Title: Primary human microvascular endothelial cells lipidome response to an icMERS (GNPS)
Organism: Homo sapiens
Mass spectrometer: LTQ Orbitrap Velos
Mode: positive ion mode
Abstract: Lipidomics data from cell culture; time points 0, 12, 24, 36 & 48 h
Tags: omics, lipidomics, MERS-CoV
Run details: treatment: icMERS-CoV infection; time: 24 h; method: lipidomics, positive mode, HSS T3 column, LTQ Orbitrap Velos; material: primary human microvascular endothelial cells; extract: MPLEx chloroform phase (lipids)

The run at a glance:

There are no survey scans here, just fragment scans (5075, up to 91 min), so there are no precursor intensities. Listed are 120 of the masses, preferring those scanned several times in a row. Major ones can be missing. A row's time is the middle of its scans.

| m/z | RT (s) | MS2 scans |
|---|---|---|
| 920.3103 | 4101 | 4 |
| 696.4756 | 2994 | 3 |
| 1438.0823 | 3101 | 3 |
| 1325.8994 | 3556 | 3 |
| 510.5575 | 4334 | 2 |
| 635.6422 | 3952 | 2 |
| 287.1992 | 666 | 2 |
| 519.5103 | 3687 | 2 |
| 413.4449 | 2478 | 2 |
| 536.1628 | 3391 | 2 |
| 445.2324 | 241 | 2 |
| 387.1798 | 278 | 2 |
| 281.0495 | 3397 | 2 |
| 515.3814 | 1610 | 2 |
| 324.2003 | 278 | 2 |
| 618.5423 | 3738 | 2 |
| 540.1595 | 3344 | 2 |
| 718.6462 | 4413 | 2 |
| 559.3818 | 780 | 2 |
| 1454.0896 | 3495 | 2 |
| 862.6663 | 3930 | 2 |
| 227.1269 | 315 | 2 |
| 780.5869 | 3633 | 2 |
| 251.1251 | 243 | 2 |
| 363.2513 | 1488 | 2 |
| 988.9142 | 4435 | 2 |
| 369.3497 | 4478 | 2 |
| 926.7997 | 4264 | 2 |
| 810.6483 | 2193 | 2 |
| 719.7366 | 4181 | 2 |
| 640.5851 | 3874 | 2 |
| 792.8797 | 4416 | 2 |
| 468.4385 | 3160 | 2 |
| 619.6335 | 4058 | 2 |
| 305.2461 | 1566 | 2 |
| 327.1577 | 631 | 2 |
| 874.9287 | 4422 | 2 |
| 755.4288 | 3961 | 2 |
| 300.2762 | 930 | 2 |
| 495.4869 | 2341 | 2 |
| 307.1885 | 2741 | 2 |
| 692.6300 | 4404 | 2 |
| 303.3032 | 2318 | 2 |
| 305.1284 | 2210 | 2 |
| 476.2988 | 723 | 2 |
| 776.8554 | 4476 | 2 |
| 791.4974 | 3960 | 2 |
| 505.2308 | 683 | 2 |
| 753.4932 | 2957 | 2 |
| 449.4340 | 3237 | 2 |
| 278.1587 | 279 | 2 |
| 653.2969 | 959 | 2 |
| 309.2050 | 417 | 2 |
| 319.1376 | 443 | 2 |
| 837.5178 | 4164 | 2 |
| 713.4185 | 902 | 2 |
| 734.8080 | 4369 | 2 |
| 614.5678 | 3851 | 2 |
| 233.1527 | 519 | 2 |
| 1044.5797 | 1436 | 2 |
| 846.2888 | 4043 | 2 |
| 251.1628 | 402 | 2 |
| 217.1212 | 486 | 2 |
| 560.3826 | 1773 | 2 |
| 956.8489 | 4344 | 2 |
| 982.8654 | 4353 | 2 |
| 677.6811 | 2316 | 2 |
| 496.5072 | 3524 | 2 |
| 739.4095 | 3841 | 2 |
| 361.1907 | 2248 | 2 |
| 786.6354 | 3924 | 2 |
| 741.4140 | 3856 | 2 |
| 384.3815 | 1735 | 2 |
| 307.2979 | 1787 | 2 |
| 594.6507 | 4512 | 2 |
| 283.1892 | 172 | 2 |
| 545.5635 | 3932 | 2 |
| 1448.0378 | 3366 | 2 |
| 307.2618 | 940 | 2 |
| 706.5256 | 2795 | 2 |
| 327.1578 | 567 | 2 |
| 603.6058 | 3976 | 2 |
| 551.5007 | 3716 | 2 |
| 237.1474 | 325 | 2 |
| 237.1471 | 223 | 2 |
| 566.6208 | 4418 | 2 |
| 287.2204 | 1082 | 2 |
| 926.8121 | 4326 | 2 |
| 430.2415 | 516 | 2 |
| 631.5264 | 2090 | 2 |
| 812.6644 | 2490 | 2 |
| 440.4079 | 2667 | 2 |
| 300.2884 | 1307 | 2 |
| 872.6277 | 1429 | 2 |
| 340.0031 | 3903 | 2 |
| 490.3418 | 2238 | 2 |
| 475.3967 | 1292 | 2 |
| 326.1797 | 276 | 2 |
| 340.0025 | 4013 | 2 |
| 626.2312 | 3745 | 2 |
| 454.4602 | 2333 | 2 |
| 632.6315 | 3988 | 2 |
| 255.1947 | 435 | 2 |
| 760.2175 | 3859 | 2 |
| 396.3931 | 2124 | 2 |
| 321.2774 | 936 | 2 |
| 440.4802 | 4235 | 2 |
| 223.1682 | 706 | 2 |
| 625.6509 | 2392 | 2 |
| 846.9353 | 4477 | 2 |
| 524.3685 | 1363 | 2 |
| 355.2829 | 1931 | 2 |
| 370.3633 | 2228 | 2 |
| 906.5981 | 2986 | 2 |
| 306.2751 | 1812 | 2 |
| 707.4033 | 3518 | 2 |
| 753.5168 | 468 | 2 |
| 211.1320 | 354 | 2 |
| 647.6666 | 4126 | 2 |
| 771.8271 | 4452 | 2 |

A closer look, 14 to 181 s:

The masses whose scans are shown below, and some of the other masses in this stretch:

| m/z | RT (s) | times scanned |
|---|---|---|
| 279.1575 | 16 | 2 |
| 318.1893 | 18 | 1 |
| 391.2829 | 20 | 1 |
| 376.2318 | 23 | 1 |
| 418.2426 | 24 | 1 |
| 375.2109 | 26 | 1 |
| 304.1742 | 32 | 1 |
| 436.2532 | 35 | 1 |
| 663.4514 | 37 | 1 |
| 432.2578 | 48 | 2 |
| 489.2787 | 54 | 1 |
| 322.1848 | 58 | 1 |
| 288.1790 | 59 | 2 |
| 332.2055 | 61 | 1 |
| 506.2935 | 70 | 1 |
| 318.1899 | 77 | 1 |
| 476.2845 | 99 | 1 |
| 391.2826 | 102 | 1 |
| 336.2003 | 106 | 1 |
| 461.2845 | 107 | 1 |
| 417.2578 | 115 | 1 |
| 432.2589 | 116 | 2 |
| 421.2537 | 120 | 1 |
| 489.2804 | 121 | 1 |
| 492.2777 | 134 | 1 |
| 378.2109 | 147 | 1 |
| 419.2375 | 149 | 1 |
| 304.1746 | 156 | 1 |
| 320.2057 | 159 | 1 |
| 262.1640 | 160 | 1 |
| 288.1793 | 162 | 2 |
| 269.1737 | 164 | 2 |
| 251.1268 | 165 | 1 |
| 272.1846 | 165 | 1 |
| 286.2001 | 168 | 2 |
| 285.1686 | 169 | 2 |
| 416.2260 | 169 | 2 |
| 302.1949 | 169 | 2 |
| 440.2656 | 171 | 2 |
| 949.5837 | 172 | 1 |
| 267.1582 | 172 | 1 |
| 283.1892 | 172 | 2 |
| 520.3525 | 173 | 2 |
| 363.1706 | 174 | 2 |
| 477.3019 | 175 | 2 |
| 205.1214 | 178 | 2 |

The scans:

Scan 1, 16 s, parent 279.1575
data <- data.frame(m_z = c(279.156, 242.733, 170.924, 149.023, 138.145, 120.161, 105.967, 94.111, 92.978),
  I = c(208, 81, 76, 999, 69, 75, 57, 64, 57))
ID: Ion C16H23O4+, likely [M+H]+ of C16H22O4; structure open. Estimated probability 0.93. Class: Benzene and substituted derivatives.
Peak formulas, by exact mass:
  279.156: precursor
  149.023: C8H5O3+ loss of C8H18O

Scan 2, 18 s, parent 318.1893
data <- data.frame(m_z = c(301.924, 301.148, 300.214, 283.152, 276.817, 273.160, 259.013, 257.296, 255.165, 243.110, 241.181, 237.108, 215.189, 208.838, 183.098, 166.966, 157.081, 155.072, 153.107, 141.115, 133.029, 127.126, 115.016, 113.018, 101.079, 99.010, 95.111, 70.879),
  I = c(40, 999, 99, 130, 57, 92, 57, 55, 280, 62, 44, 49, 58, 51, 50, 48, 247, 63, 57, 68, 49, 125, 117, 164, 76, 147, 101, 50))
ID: Tentative composition C15H28NO6+. This spectrum alone may not be enough to confirm it. Much of the strong signal is not assigned to this ion.

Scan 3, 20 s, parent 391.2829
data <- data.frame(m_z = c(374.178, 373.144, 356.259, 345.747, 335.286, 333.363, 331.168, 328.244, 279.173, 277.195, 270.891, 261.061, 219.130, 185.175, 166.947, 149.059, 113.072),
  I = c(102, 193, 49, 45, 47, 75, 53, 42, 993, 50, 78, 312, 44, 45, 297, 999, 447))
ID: Tentative composition C24H39O4+. Much of the strong signal is not assigned to this ion.

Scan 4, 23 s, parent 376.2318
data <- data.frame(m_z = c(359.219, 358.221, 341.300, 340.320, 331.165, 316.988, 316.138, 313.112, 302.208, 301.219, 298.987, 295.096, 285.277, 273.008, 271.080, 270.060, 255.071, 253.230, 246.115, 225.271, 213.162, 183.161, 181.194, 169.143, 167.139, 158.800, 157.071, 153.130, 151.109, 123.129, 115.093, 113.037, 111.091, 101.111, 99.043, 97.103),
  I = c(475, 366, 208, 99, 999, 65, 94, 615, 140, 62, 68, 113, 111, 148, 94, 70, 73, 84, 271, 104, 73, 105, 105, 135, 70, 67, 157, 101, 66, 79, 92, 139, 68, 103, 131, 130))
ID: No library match. No formula scored well. Neutral losses: H2O to 358.221. Low-mass fragments fit 111.091 C6H11N2+.

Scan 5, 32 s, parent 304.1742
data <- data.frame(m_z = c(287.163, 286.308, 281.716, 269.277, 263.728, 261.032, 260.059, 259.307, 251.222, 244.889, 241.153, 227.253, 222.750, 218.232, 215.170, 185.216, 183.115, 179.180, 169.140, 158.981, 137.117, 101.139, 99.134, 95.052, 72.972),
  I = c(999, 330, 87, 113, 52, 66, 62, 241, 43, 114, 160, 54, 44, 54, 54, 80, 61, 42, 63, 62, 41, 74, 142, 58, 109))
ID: Tentative composition C14H26NO6+. A better scan would help confirm this. Much of the strong signal is not assigned to this ion.

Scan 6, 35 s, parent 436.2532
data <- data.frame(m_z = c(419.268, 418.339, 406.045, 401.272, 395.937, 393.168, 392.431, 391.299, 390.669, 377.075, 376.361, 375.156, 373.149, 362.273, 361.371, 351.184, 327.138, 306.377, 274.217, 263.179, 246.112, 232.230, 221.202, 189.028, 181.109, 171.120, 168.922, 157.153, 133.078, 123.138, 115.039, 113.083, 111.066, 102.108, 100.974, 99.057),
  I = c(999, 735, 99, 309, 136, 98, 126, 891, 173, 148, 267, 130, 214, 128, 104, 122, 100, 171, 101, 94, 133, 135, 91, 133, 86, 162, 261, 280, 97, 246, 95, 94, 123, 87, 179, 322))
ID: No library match. No formula scored well. Low-mass fragments fit 115.039 C5H7O3+, 111.066 C4H7N4+.

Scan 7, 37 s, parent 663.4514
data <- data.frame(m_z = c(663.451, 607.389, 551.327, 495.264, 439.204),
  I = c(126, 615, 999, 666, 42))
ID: Likely Tris(2,4-di-tert-butylphenyl)phosphate, CC(C)(C)c1ccc(OP(=O)(Oc2ccc(C(C)(C)C)cc2C(C)(C)C)Oc2ccc(C(C)(C)C)cc2C(C)(C)C)c(C(C)(C)C)c1 or a close isomer (C42H63O4P, [M+H]+). Estimated probability 0.75. Class: Organic phosphoric acids and derivatives.
Peak formulas, by exact mass:
  663.451: precursor
  607.389: C38H56O4P+ loss of C4H8
  551.327: C34H48O4P+ loss of C8H16
  495.264: C30H40O4P+ loss of C12H24
  439.204: C26H32O4P+
Candidates for C42H63O4P [M+H]+, with the chance of each:
  Tris(2,4-di-tert-butylphenyl)phosphate, CC(C)(C)c1ccc(OP(=O)(Oc2ccc(C(C)(C)C)cc2C(C)(C)C)Oc2ccc(C(C)(C)C)cc2C(C)(C)C)c(C(C)(C)C)c1, p=0.40
  tris(3,5-ditert-butylphenyl) phosphate, CC(C)(C)c1cc(OP(=O)(Oc2cc(C(C)(C)C)cc(C(C)(C)C)c2)Oc2cc(C(C)(C)C)cc(C(C)(C)C)c2)cc(C(C)(C)C)c1, p=0.04
  something else, p=0.56

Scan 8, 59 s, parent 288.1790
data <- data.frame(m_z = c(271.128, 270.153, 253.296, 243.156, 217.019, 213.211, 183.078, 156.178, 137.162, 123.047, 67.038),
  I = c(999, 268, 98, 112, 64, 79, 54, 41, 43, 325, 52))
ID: Tentative composition C14H26NO5+. A better scan would help confirm this. Much of the strong signal is not assigned to this ion.

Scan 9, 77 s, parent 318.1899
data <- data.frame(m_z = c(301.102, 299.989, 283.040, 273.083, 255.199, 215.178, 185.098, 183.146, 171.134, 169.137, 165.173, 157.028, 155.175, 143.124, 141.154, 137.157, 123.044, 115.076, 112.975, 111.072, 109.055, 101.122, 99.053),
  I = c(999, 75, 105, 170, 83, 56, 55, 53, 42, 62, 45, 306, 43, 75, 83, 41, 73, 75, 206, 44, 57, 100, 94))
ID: Tentative composition C15H28NO6+. A better scan would help confirm this. Much of the strong signal is not assigned to this ion.

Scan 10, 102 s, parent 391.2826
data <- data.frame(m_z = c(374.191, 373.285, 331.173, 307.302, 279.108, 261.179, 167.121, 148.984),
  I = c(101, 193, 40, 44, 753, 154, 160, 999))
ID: Tentative composition C24H39O4+. A better scan would help confirm this. Much of the strong signal is not assigned to this ion.

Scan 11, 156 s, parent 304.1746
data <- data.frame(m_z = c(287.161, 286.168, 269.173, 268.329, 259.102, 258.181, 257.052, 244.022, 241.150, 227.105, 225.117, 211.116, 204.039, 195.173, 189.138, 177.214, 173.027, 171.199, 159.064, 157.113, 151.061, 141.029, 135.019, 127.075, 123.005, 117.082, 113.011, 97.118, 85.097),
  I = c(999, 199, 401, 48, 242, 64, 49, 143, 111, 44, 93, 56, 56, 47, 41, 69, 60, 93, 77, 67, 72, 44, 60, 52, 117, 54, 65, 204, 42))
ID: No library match. No formula scored well. Low-mass fragments fit 151.061 C6H7N4O+, 127.075 C7H11O2+.

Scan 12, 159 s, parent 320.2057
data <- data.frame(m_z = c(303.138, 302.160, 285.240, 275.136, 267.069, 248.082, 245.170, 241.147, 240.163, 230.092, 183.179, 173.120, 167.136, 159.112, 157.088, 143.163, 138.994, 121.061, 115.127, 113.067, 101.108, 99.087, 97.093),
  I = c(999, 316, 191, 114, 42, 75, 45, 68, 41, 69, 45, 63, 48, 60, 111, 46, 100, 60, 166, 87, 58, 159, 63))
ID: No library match. No formula scored well. Low-mass fragments fit 159.112 C7H15N2O2+, 101.108 C5H13N2+.

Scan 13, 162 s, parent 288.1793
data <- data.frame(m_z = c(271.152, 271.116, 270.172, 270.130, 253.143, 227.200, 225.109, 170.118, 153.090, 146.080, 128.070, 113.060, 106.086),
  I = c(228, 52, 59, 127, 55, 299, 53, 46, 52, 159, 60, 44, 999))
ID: Ion formula C14H26NO5+; adduct and structure open. Estimated probability 0.95.
Peak formulas, by exact mass:
  271.152: C14H23O5+ loss of NH3
  253.143: C14H21O4+ loss of H2O + NH3
  170.118: C9H16NO2+ loss of C5H10O3
  153.090: C9H13O2+ loss of C5H13NO3
  113.060: C6H9O2+ loss of C8H17NO3

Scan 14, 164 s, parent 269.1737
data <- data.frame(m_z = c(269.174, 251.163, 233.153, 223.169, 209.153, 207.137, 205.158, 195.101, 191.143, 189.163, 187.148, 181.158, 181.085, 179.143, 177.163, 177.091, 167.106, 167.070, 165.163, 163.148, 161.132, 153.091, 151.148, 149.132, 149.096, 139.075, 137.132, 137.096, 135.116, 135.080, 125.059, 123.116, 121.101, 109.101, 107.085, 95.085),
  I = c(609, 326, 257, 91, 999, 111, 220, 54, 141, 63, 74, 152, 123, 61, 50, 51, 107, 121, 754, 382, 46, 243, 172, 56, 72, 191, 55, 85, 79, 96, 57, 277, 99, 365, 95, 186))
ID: Ion formula C15H25O4+; adduct and structure open. Estimated probability 0.99.
Peak formulas, by exact mass:
  269.174: precursor
  251.163: C15H23O3+ loss of H2O
  233.153: C15H21O2+ loss of 2 H2O
  223.169: C14H23O2+ loss of CH2O2
  209.153: C13H21O2+ loss of C2H4O2
  207.137: C13H19O2+ loss of C2H6O2
  205.158: C14H21O+ loss of CH2O2 + H2O
  195.101: C11H15O3+ loss of C4H10O
  191.143: C13H19O+ loss of C2H6O3
  189.163: C14H21+ loss of CH4O4
  187.148: C14H19+
  181.158: C12H21O+ loss of C3H4O3
  181.085: C10H13O3+ loss of C5H12O
  179.143: C12H19O+ loss of C3H6O3
  177.163: C13H21+ loss of C2H4O4
  167.106: C10H15O2+ loss of C5H10O2
  167.070: C9H11O3+ loss of C6H14O
  165.163: C12H21+ loss of C3H4O4
  163.148: C12H19+ loss of C3H6O4
  161.132: C12H17+ loss of C3H8O4
  153.091: C9H13O2+ loss of C6H12O2
  151.148: C11H19+ loss of C4H6O4
  149.132: C11H17+ loss of C4H8O4
  149.096: C10H13O+ loss of C5H12O3
  139.075: C8H11O2+ loss of C7H14O2
  137.132: C10H17+ loss of C5H8O4
  137.096: C9H13O+ loss of C6H12O3
  135.116: C10H15+ loss of C5H10O4
  135.080: C9H11O+ loss of C6H14O3
  125.059: C7H9O2+ loss of C8H16O2
  123.116: C9H15+ loss of C6H10O4
  121.101: C9H13+ loss of C6H12O4
  109.101: C8H13+ loss of C7H12O4
  107.085: C8H11+ loss of C7H14O4
  95.085: C7H11+ loss of C8H14O4

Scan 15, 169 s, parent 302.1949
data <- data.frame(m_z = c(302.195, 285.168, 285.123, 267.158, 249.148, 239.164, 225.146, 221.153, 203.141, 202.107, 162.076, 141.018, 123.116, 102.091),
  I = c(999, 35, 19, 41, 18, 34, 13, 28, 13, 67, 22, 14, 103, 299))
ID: Ion formula C15H28NO5+; adduct and structure open. Estimated probability 1.00.
Peak formulas, by exact mass:
  302.195: precursor
  285.168: C15H25O5+ loss of NH3
  267.158: C15H23O4+ loss of H2O + NH3
  249.148: C15H21O3+ loss of 2 H2O + NH3
  239.164: C14H23O3+ loss of CH5NO2
  221.153: C14H21O2+
  202.107: C9H16NO4+ loss of C6H12O
  162.076: C6H12NO4+ loss of C9H16O
  141.018: C6H5O4+
  123.116: C9H15+ loss of C6H13NO5
  102.091: C5H12NO+

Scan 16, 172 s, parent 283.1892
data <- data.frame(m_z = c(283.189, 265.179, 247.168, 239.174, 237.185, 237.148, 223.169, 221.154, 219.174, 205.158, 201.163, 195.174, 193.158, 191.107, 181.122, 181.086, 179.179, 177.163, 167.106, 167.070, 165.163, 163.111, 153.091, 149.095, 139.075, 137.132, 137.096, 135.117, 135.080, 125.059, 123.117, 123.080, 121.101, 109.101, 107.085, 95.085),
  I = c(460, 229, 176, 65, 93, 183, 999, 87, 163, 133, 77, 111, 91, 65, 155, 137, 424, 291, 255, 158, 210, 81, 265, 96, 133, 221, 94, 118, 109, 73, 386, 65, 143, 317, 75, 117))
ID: Ion C16H27O4+, likely [M+H]+ of C16H26O4; structure open. Estimated probability 0.87.
Peak formulas, by exact mass:
  283.189: precursor
  265.179: C16H25O3+ loss of H2O
  247.168: C16H23O2+ loss of 2 H2O
  237.185: C15H25O2+ loss of CH2O2
  237.148: C14H21O3+ loss of C2H6O
  223.169: C14H23O2+ loss of C2H4O2
  221.154: C14H21O2+ loss of C2H6O2
  219.174: C15H23O+ loss of CH2O2 + H2O
  205.158: C14H21O+ loss of C2H6O3
  201.163: C15H21+
  195.174: C13H23O+ loss of C3H4O3
  193.158: C13H21O+ loss of C3H6O3
  181.122: C11H17O2+ loss of C5H10O2
  181.086: C10H13O3+ loss of C6H14O
  179.179: C13H23+ loss of C3H4O4
  177.163: C13H21+ loss of C3H6O4
  167.106: C10H15O2+ loss of C6H12O2
  167.070: C9H11O3+ loss of C7H16O
  165.163: C12H21+ loss of C4H6O4
  163.111: C11H15O+ loss of C5H12O3
  153.091: C9H13O2+ loss of C7H14O2
  149.095: C10H13O+ loss of C6H14O3
  139.075: C8H11O2+ loss of C8H16O2
  137.132: C10H17+ loss of C6H10O4
  137.096: C9H13O+ loss of C7H14O3
  135.117: C10H15+ loss of C6H12O4
  135.080: C9H11O+ loss of C7H16O3
  125.059: C7H9O2+ loss of C9H18O2
  123.117: C9H15+ loss of C7H12O4
  123.080: C8H11O+ loss of C8H16O3
  121.101: C9H13+ loss of C7H14O4
  109.101: C8H13+ loss of C8H14O4
  107.085: C8H11+ loss of C8H16O4
  95.085: C7H11+ loss of C9H16O4

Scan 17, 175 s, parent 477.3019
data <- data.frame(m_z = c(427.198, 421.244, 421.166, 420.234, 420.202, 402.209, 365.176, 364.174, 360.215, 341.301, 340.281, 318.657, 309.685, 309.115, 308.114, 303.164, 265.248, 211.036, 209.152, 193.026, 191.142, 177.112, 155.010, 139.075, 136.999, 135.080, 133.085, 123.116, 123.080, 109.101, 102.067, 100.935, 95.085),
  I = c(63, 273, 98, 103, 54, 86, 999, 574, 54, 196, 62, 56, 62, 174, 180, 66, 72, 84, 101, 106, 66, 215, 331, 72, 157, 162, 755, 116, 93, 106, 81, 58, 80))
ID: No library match. No formula scored well. Low-mass fragments fit 135.080 C9H11O+, 133.085 C6H13O3+, 123.116 C9H15+, 109.101 C8H13+, 95.085 C7H11+.

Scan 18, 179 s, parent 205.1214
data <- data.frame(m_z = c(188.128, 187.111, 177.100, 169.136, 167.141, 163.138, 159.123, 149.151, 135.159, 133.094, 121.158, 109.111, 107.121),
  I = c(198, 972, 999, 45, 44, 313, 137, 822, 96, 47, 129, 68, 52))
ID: Tentative composition C13H17O2+. Much of the strong signal is not assigned to this ion.

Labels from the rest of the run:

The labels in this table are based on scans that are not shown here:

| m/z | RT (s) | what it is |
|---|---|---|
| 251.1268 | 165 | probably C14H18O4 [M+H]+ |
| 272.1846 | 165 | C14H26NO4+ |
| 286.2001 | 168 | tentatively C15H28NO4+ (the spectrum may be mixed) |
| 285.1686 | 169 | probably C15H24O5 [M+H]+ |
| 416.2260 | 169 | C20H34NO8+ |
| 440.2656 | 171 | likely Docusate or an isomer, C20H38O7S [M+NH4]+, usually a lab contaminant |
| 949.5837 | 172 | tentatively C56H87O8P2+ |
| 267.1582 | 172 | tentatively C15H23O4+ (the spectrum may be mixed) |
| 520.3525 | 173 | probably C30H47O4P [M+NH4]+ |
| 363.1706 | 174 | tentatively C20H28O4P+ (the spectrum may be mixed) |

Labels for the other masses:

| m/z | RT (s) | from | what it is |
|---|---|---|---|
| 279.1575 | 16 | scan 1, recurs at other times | probably C16H22O4 [M+H]+ (perhaps background, or a peak's tail) |
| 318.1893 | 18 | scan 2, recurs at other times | tentatively C15H28NO6+ (the spectrum may be mixed) (perhaps background, or a peak's tail) |
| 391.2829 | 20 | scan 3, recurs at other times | tentatively C24H39O4+ (the spectrum may be mixed) (perhaps background, or a peak's tail) |
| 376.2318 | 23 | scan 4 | unassigned |
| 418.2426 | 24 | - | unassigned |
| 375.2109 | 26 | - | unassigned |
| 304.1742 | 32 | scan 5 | tentatively C14H26NO6+ (the spectrum may be mixed) |
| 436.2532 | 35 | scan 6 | unassigned |
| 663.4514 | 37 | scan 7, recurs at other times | likely Tris(2,4-di-tert-butylphenyl)phosphate or an isomer, C42H63O4P [M+H]+, usually a lab contaminant (perhaps background, or a peak's tail) |
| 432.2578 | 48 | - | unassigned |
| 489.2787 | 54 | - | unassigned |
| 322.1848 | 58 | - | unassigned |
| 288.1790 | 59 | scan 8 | tentatively C14H26NO5+ (the spectrum may be mixed) |
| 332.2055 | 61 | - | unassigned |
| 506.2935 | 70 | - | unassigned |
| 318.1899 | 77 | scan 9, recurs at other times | tentatively C15H28NO6+ (the spectrum may be mixed) (perhaps background, or a peak's tail) |
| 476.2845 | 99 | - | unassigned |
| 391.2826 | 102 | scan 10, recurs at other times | tentatively C24H39O4+ (the spectrum may be mixed) (perhaps background, or a peak's tail) |
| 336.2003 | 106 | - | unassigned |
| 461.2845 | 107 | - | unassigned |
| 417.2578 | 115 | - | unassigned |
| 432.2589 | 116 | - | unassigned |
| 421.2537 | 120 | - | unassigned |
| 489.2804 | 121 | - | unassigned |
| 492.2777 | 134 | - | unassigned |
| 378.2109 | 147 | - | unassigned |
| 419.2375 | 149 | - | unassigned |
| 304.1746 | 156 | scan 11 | unassigned |
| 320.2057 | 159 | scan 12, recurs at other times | unassigned (perhaps background, or a peak's tail) |
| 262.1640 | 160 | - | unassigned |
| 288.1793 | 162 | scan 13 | C14H26NO5+ |
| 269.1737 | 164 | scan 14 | C15H25O4+ |
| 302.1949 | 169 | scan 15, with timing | probably [M+NH4]+ of the molecule that gives 285.1686 (C15H24O5) |
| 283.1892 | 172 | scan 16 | probably C16H26O4 [M+H]+ |
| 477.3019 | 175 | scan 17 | unassigned |
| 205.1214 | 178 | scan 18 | tentatively C13H17O2+ (the spectrum may be mixed) |

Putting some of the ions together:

- At 169 s, 2 masses probably come from one molecule, C15H24O5: 285.1686 [M+H]+ and 302.1949 [M+NH4]+.